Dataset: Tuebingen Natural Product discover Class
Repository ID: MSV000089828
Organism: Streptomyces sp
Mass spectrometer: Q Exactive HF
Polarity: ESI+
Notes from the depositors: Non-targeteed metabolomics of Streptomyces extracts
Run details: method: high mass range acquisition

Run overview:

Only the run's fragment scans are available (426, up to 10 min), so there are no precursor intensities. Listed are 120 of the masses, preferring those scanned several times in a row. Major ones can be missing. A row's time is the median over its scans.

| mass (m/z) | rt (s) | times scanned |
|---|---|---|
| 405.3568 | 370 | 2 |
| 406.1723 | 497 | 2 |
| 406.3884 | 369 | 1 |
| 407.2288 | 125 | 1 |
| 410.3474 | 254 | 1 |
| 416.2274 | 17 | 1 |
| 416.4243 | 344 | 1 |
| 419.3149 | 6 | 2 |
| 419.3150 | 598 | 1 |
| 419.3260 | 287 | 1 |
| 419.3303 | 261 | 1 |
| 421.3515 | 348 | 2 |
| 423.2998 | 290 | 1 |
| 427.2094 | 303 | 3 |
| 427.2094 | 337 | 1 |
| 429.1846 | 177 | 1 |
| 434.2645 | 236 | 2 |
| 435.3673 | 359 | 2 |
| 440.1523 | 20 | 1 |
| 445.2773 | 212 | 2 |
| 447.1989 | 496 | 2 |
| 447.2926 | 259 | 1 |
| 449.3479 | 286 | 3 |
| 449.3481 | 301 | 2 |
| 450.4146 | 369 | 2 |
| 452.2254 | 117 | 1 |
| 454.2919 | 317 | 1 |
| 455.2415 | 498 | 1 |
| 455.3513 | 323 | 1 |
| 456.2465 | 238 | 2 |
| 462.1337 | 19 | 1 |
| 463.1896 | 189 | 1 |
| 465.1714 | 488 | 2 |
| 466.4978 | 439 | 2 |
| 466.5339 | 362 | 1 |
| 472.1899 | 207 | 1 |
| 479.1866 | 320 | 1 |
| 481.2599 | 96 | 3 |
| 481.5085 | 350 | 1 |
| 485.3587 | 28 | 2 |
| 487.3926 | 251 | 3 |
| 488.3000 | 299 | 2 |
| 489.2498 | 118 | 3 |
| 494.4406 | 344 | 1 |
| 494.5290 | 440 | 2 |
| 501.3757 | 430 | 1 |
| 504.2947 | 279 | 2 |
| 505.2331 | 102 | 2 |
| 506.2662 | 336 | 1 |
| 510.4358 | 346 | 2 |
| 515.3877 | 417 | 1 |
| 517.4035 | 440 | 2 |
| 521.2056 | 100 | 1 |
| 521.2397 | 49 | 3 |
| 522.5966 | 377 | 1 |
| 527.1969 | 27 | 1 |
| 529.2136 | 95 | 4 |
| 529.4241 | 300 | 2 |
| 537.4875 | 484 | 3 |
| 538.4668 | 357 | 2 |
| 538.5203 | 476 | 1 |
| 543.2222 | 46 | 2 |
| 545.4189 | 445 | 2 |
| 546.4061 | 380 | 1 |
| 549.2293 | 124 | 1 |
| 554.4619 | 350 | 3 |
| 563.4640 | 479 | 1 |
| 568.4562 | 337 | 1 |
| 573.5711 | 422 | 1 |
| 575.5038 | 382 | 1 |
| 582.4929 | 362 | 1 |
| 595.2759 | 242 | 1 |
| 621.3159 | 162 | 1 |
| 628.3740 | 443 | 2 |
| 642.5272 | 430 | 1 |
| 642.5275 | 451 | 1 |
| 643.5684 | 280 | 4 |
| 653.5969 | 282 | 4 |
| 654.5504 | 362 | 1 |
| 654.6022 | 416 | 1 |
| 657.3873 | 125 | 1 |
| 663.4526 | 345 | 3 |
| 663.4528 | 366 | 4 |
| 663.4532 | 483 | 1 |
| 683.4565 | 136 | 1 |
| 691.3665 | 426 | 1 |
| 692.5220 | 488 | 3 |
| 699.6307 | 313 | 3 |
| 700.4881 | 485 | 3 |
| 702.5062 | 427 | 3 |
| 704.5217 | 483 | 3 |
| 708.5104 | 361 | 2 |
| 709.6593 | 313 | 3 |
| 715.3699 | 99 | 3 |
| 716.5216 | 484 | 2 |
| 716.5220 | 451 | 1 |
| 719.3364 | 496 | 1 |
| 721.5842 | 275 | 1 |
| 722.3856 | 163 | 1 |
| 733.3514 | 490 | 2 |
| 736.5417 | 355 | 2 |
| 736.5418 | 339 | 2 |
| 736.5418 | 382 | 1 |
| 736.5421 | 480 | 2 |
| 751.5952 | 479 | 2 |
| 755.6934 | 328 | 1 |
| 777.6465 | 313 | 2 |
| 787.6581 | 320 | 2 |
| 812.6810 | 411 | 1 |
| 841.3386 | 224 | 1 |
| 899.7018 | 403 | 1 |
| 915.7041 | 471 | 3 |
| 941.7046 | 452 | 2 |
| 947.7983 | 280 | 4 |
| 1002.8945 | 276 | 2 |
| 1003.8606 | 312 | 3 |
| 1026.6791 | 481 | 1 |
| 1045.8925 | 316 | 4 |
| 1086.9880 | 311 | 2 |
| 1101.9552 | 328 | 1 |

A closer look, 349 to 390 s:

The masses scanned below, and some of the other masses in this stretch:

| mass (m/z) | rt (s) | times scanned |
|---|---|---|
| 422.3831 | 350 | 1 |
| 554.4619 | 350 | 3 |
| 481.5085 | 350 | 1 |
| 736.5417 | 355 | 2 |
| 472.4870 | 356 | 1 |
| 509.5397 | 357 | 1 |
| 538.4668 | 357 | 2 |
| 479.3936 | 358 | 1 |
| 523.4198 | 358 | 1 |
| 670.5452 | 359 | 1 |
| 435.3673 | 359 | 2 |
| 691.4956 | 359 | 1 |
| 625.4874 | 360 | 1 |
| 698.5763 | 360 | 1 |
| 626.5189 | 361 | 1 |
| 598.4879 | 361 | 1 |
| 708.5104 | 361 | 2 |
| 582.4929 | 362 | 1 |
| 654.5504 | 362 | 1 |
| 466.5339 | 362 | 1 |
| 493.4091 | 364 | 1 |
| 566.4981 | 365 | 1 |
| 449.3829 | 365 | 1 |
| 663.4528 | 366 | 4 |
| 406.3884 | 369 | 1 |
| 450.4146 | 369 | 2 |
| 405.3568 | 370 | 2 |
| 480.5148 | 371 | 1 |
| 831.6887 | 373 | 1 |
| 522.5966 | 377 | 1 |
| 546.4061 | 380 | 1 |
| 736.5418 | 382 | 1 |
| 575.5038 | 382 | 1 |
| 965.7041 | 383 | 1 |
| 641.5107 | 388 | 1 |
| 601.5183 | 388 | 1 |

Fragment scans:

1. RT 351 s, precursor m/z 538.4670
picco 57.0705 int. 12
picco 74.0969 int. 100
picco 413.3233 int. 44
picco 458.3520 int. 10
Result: Composition C29H64NO7+; not identified further. This scan alone may not settle the call.
Annotated peaks:
  57.0705 C4H9+

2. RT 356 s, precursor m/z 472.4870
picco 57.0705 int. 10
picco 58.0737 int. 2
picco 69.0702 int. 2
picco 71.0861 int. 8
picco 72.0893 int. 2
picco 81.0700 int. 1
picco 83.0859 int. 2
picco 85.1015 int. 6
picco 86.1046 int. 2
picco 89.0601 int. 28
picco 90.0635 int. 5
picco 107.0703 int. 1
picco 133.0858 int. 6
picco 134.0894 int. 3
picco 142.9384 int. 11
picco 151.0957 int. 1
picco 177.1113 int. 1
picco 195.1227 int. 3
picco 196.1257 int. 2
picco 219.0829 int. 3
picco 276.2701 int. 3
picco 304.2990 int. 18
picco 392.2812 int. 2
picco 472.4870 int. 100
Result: Small ions: 133.0858 C6H13O3+, 107.0703 C4H11O3+, 89.0601 C4H9O2+, 85.1015 C6H13+, 83.0859 C6H11+, 71.0861 C5H11+, 69.0702 C5H9+. Commonly read as 133.0858 (polyethylene glycol unit), 89.0601 (polyethylene glycol unit), though other structures fit. Formula: undetermined. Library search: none.

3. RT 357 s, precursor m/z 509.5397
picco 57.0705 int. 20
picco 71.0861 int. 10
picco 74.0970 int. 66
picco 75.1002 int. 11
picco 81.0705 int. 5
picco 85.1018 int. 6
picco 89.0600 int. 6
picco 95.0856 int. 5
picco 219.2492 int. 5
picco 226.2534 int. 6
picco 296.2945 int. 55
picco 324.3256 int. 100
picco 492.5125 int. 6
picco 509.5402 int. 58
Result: C33H69N2O+; most likely C33H68N2O as [M+H]+. No structure assigned.
Annotated peaks:
  57.0705 C4H9+
  71.0861 C5H11+
  74.0970 C4H12N+
  81.0705 C6H9+
  85.1018 C6H13+
  95.0856 C7H11+
  226.2534 C15H32N+
  296.2945 C19H38NO+
  324.3256 C21H42NO+
  509.5402 C33H69N2O+ precursor

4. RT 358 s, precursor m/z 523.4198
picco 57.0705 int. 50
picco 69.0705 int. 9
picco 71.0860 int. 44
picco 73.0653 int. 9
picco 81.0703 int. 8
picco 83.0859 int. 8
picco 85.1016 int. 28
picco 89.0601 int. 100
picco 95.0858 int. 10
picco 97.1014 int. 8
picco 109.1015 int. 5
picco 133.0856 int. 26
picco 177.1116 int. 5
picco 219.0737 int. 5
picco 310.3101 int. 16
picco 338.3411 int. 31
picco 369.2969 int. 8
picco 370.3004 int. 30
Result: C28H59O8+; most likely C28H58O8 as [M+H]+. No structure assigned. Likely class: Organooxygen compounds.
Annotated peaks:
  57.0705 C4H9+
  69.0705 C5H9+
  71.0860 C5H11+
  73.0653 C4H9O+
  81.0703 C6H9+
  83.0859 C6H11+
  85.1016 C6H13+
  95.0858 C7H11+
  97.1014 C7H13+
  109.1015 C8H13+
Structure candidates for C28H58O8 [M+H]+, most likely first:
  CCCCCCCCCCCCCCOCCOCCOCCOCCOCCOCCOCCO: 48%
  CCCCCCCCCCCC(C)COCCOCCOCCOCCOCCOCCOCCO (in silico): 3%
  other: 49%

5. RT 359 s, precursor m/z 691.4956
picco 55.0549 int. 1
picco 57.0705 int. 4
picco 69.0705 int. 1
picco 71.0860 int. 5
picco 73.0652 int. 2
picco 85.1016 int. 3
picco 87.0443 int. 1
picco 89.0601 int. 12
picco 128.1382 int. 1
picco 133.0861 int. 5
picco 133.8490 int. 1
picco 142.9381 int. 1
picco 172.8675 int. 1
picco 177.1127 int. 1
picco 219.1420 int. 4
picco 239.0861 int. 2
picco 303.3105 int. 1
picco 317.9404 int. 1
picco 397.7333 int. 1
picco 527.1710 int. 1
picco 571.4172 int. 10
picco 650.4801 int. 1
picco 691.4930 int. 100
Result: Small ions: 133.0861 C6H13O3+, 89.0601 C4H9O2+, 87.0443 C4H7O2+, 85.1016 C6H13+, 73.0652 C4H9O+, 71.0860 C5H11+. Commonly read as 133.0861 (polyethylene glycol unit), 89.0601 (polyethylene glycol unit), though other structures fit. Formula: undetermined. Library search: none.

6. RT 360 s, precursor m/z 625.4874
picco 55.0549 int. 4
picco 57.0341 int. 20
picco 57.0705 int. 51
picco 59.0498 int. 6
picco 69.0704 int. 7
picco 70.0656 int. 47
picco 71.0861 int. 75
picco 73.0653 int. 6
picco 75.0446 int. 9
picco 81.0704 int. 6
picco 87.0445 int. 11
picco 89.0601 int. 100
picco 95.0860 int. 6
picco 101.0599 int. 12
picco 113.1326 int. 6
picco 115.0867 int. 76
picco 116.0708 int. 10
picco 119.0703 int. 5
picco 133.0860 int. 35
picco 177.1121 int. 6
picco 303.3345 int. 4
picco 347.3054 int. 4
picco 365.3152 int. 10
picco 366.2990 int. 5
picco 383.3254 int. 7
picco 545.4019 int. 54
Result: Small ions: 133.0860 C6H13O3+, 119.0703 C5H11O3+, 116.0708 C5H10NO2+, 115.0867 C5H11N2O+, 113.1326 C8H17+, 101.0599 C5H9O2+, 95.0860 C7H11+, 89.0601 C4H9O2+, 87.0445 C4H7O2+, 81.0704 C6H9+, 75.0446 C3H7O2+, 73.0653 C4H9O+, 71.0861 C5H11+, 70.0656 C4H8N+, 69.0704 C5H9+. Commonly read as 133.0860 (polyethylene glycol unit), 89.0601 (polyethylene glycol unit), 70.0656 (proline immonium), though other structures fit. Formula: undetermined. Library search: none.

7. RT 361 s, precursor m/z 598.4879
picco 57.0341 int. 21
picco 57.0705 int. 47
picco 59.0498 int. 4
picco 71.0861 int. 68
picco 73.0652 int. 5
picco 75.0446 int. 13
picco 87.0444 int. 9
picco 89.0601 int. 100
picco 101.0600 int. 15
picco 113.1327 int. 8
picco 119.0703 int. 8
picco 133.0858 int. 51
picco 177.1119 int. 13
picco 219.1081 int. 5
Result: Tentatively CCCCCCCCCCCCCCCOCCOCCOCCOCCOCCOCCOCCOCCO or a related isomer (C31H64O9, [M+NH4]+).
Annotated peaks:
  57.0341 C3H5O+
  57.0705 C4H9+
  59.0498 C3H7O+
  71.0861 C5H11+
  73.0652 C4H9O+
  75.0446 C3H7O2+
  87.0444 C4H7O2+
  101.0600 C5H9O2+
  113.1327 C8H17+
  119.0703 C5H11O3+

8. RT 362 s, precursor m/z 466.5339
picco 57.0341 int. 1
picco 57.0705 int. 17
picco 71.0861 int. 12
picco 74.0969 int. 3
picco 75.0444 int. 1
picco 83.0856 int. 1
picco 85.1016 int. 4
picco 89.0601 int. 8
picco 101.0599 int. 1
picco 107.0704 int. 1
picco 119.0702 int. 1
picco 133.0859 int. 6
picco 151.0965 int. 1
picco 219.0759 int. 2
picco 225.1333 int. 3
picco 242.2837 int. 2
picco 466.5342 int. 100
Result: Composition C32H68N+; not identified further. Likely class: Organonitrogen compounds.
Annotated peaks:
  57.0705 C4H9+
  71.0861 C5H11+
  74.0969 C4H12N+
  83.0856 C6H11+
  85.1016 C6H13+
  242.2837 C16H36N+
  466.5342 C32H68N+ precursor

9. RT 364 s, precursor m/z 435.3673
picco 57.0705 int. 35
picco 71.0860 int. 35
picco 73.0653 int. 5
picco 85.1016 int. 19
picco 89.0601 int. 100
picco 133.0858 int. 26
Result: Tentatively CCCCCCCCCCCCCCOCCOCCOCCOCCOCCO or a related isomer (C24H50O6, [M+H]+). Likely class: Organooxygen compounds.
Annotated peaks:
  57.0705 C4H9+
  71.0860 C5H11+
  73.0653 C4H9O+
  85.1016 C6H13+

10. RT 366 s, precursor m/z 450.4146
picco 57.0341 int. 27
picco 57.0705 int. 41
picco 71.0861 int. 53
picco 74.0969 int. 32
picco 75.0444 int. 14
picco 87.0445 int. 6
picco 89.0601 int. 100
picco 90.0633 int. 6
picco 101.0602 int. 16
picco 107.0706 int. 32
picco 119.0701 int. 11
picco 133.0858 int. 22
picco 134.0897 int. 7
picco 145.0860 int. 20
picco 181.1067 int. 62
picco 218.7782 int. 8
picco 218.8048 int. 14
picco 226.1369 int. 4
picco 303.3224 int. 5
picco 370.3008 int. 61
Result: Ion formula probably C25H56NO5+.
Annotated peaks:
  57.0341 C3H5O+
  57.0705 C4H9+
  71.0861 C5H11+
  75.0444 C3H7O2+
  87.0445 C4H7O2+
  101.0602 C5H9O2+
  107.0706 C4H11O3+
  119.0701 C5H11O3+
  145.0860 C7H13O3+
  181.1067 C7H17O5+

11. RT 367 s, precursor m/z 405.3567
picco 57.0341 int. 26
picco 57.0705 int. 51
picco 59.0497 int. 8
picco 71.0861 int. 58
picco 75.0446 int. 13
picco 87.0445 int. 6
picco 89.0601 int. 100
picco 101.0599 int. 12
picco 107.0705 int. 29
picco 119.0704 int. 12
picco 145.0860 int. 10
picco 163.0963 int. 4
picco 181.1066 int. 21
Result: C23H49O5+; most likely C23H48O5 as [M+H]+. No structure assigned. Likely class: Glycerolipids.
Annotated peaks:
  57.0341 C3H5O+
  57.0705 C4H9+
  59.0497 C3H7O+
  71.0861 C5H11+
  75.0446 C3H7O2+
  87.0445 C4H7O2+
  101.0599 C5H9O2+
  107.0705 C4H11O3+
  119.0704 C5H11O3+
  145.0860 C7H13O3+
  163.0963 C7H15O4+
  181.1066 C7H17O5+

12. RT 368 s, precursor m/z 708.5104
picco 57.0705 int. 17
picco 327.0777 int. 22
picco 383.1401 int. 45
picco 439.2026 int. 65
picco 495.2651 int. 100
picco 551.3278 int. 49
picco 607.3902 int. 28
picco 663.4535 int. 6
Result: Formula candidates: C44H71NO4P+ 0.14. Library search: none.

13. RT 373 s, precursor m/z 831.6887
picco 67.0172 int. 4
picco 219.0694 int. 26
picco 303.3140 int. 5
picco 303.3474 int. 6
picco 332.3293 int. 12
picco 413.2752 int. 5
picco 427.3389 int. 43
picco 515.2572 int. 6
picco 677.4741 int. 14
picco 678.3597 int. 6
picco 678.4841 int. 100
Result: Appears at about the same time as scan 11, and together they fit one molecule, C23H48O5, as [M+H]+ there and [2M+Na]+ here. So this ion is probably C46H96NaO10+.

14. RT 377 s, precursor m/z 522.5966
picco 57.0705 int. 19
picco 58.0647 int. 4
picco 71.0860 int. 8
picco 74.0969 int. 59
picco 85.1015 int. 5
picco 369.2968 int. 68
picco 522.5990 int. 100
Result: Composition C36H76N+; not identified further. Likely class: Organonitrogen compounds.
Annotated peaks:
  57.0705 C4H9+
  58.0647 C3H8N+
  71.0860 C5H11+
  74.0969 C4H12N+
  85.1015 C6H13+
  522.5990 C36H76N+ precursor

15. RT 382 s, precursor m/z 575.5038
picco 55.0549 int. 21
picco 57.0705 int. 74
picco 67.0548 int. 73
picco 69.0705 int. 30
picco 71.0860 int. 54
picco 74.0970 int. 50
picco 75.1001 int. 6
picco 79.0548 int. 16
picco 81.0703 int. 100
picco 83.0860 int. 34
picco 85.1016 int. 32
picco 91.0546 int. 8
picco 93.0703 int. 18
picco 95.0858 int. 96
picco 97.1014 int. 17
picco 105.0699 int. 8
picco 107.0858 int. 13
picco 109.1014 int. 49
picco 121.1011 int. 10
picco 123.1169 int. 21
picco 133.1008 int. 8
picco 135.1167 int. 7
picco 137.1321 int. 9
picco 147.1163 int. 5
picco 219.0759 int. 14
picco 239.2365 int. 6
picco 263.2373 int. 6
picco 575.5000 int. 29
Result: C37H67O4+; most likely C37H68O5 as [M+H-H2O]+. No structure assigned. Likely class: Glycerolipids.
Annotated peaks:
  55.0549 C4H7+
  57.0705 C4H9+
  67.0548 C5H7+
  69.0705 C5H9+
  71.0860 C5H11+
  79.0548 C6H7+
  81.0703 C6H9+
  83.0860 C6H11+
  85.1016 C6H13+
  91.0546 C7H7+
  93.0703 C7H9+
  95.0858 C7H11+
  97.1014 C7H13+
  105.0699 C8H9+
  107.0858 C8H11+
  109.1014 C8H13+
  121.1011 C9H13+
  123.1169 C9H15+
  133.1008 C10H13+
  135.1167 C10H15+
  137.1321 C10H17+
  147.1163 C11H15+
  239.2365 C16H31O+
  263.2373 C18H31O+
  575.5000 C37H67O4+ precursor

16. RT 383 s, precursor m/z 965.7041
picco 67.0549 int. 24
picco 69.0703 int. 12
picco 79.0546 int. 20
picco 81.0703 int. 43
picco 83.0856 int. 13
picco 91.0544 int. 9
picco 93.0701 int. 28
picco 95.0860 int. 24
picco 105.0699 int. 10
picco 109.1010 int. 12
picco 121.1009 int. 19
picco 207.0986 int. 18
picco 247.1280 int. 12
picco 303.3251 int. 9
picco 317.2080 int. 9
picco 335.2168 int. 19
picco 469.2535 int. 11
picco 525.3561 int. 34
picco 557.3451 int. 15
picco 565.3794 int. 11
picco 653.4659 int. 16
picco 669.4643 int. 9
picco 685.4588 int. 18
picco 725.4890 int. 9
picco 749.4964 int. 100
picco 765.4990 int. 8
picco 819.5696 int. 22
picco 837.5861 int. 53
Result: Small ions: 121.1009 C9H13+, 109.1010 C8H13+, 105.0699 C8H9+, 95.0860 C7H11+, 93.0701 C7H9+, 91.0544 C7H7+, 83.0856 C6H11+, 81.0703 C6H9+, 79.0546 C6H7+, 69.0703 C5H9+. Formula: undetermined. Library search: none.

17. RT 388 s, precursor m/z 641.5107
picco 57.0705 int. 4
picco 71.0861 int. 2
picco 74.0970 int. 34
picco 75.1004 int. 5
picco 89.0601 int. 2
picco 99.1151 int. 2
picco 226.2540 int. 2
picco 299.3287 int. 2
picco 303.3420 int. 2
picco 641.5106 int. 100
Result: Small ions: 89.0601 C4H9O2+, 74.0970 C4H12N+, 71.0861 C5H11+. Formula candidates: C36H69N2O7+ 0.08. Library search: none.

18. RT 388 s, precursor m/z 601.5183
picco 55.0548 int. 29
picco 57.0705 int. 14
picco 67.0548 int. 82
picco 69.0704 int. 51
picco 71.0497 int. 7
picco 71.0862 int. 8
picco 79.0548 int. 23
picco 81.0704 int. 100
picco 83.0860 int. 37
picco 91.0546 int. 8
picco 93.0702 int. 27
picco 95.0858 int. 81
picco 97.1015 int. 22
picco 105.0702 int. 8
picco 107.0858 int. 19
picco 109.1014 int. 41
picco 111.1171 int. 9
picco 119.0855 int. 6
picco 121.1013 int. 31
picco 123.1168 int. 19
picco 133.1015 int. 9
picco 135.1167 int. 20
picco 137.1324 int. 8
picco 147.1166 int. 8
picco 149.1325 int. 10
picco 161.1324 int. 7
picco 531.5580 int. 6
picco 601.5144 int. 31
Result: C39H69O4+; most likely C39H70O5 as [M+H-H2O]+. No structure assigned. Likely class: Glycerolipids.
Annotated peaks:
  55.0548 C4H7+
  57.0705 C4H9+
  67.0548 C5H7+
  69.0704 C5H9+
  71.0497 C4H7O+
  71.0862 C5H11+
  79.0548 C6H7+
  81.0704 C6H9+
  83.0860 C6H11+
  91.0546 C7H7+
  93.0702 C7H9+
  95.0858 C7H11+
  97.1015 C7H13+
  105.0702 C8H9+
  107.0858 C8H11+
  109.1014 C8H13+
  111.1171 C8H15+
  119.0855 C9H11+
  121.1013 C9H13+
  123.1168 C9H15+
  133.1015 C10H13+
  135.1167 C10H15+
  137.1324 C10H17+
  147.1166 C11H15+
  149.1325 C11H17+
  161.1324 C12H17+
  601.5144 C39H69O4+ precursor

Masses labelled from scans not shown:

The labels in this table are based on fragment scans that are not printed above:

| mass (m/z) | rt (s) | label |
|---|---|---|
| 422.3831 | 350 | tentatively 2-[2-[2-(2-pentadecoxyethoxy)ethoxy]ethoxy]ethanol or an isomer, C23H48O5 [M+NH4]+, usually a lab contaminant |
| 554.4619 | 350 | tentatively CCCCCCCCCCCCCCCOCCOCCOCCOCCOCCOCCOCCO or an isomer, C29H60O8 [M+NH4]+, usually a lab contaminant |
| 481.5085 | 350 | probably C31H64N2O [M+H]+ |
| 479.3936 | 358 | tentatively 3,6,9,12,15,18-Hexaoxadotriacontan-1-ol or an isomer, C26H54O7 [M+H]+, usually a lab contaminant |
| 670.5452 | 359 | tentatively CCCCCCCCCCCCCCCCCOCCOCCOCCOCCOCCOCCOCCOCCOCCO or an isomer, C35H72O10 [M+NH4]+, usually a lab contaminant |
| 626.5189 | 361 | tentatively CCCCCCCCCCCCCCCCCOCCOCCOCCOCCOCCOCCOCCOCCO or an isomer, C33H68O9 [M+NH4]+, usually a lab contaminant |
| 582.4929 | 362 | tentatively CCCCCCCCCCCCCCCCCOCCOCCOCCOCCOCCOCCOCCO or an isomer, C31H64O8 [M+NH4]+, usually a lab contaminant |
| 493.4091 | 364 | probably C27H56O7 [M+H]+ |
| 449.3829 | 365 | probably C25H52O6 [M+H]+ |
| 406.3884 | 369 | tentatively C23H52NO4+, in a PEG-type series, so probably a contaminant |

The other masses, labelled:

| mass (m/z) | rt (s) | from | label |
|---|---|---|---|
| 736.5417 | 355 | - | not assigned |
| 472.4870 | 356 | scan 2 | not assigned |
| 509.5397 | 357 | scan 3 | probably C33H68N2O [M+H]+ |
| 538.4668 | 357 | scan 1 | probably C29H64NO7+, in a PEG-type series, so probably a contaminant |
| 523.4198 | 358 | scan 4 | probably C28H58O8 [M+H]+ |
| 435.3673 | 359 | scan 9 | tentatively CCCCCCCCCCCCCCOCCOCCOCCOCCOCCO or an isomer, C24H50O6 [M+H]+, usually a lab contaminant |
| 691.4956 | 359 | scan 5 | not assigned |
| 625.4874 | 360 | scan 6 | not assigned |
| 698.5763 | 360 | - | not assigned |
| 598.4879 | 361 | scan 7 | tentatively CCCCCCCCCCCCCCCOCCOCCOCCOCCOCCOCCOCCOCCO or an isomer, C31H64O9 [M+NH4]+, usually a lab contaminant |
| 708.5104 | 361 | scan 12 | not assigned |
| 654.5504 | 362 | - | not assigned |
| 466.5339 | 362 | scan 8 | C32H68N+ |
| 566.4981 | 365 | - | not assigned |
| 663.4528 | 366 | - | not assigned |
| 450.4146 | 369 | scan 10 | tentatively C25H56NO5+, in a PEG-type series, so probably a contaminant |
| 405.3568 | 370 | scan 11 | probably C23H48O5 [M+H]+ |
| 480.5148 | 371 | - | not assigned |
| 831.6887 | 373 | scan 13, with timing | probably [2M+Na]+ of the molecule that gives 405.3568 (C23H48O5) |
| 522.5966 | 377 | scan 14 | C36H76N+ |
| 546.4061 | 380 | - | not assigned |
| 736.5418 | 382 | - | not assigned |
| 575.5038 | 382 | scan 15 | probably C37H68O5 [M+H-H2O]+ |
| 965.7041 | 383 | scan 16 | not assigned |
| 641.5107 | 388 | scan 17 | not assigned |
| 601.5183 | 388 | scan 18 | probably C39H70O5 [M+H-H2O]+ |

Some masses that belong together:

- At 370 s, 2 masses probably come from one molecule, C23H48O5: 405.3568 [M+H]+ and 831.6887 [2M+Na]+.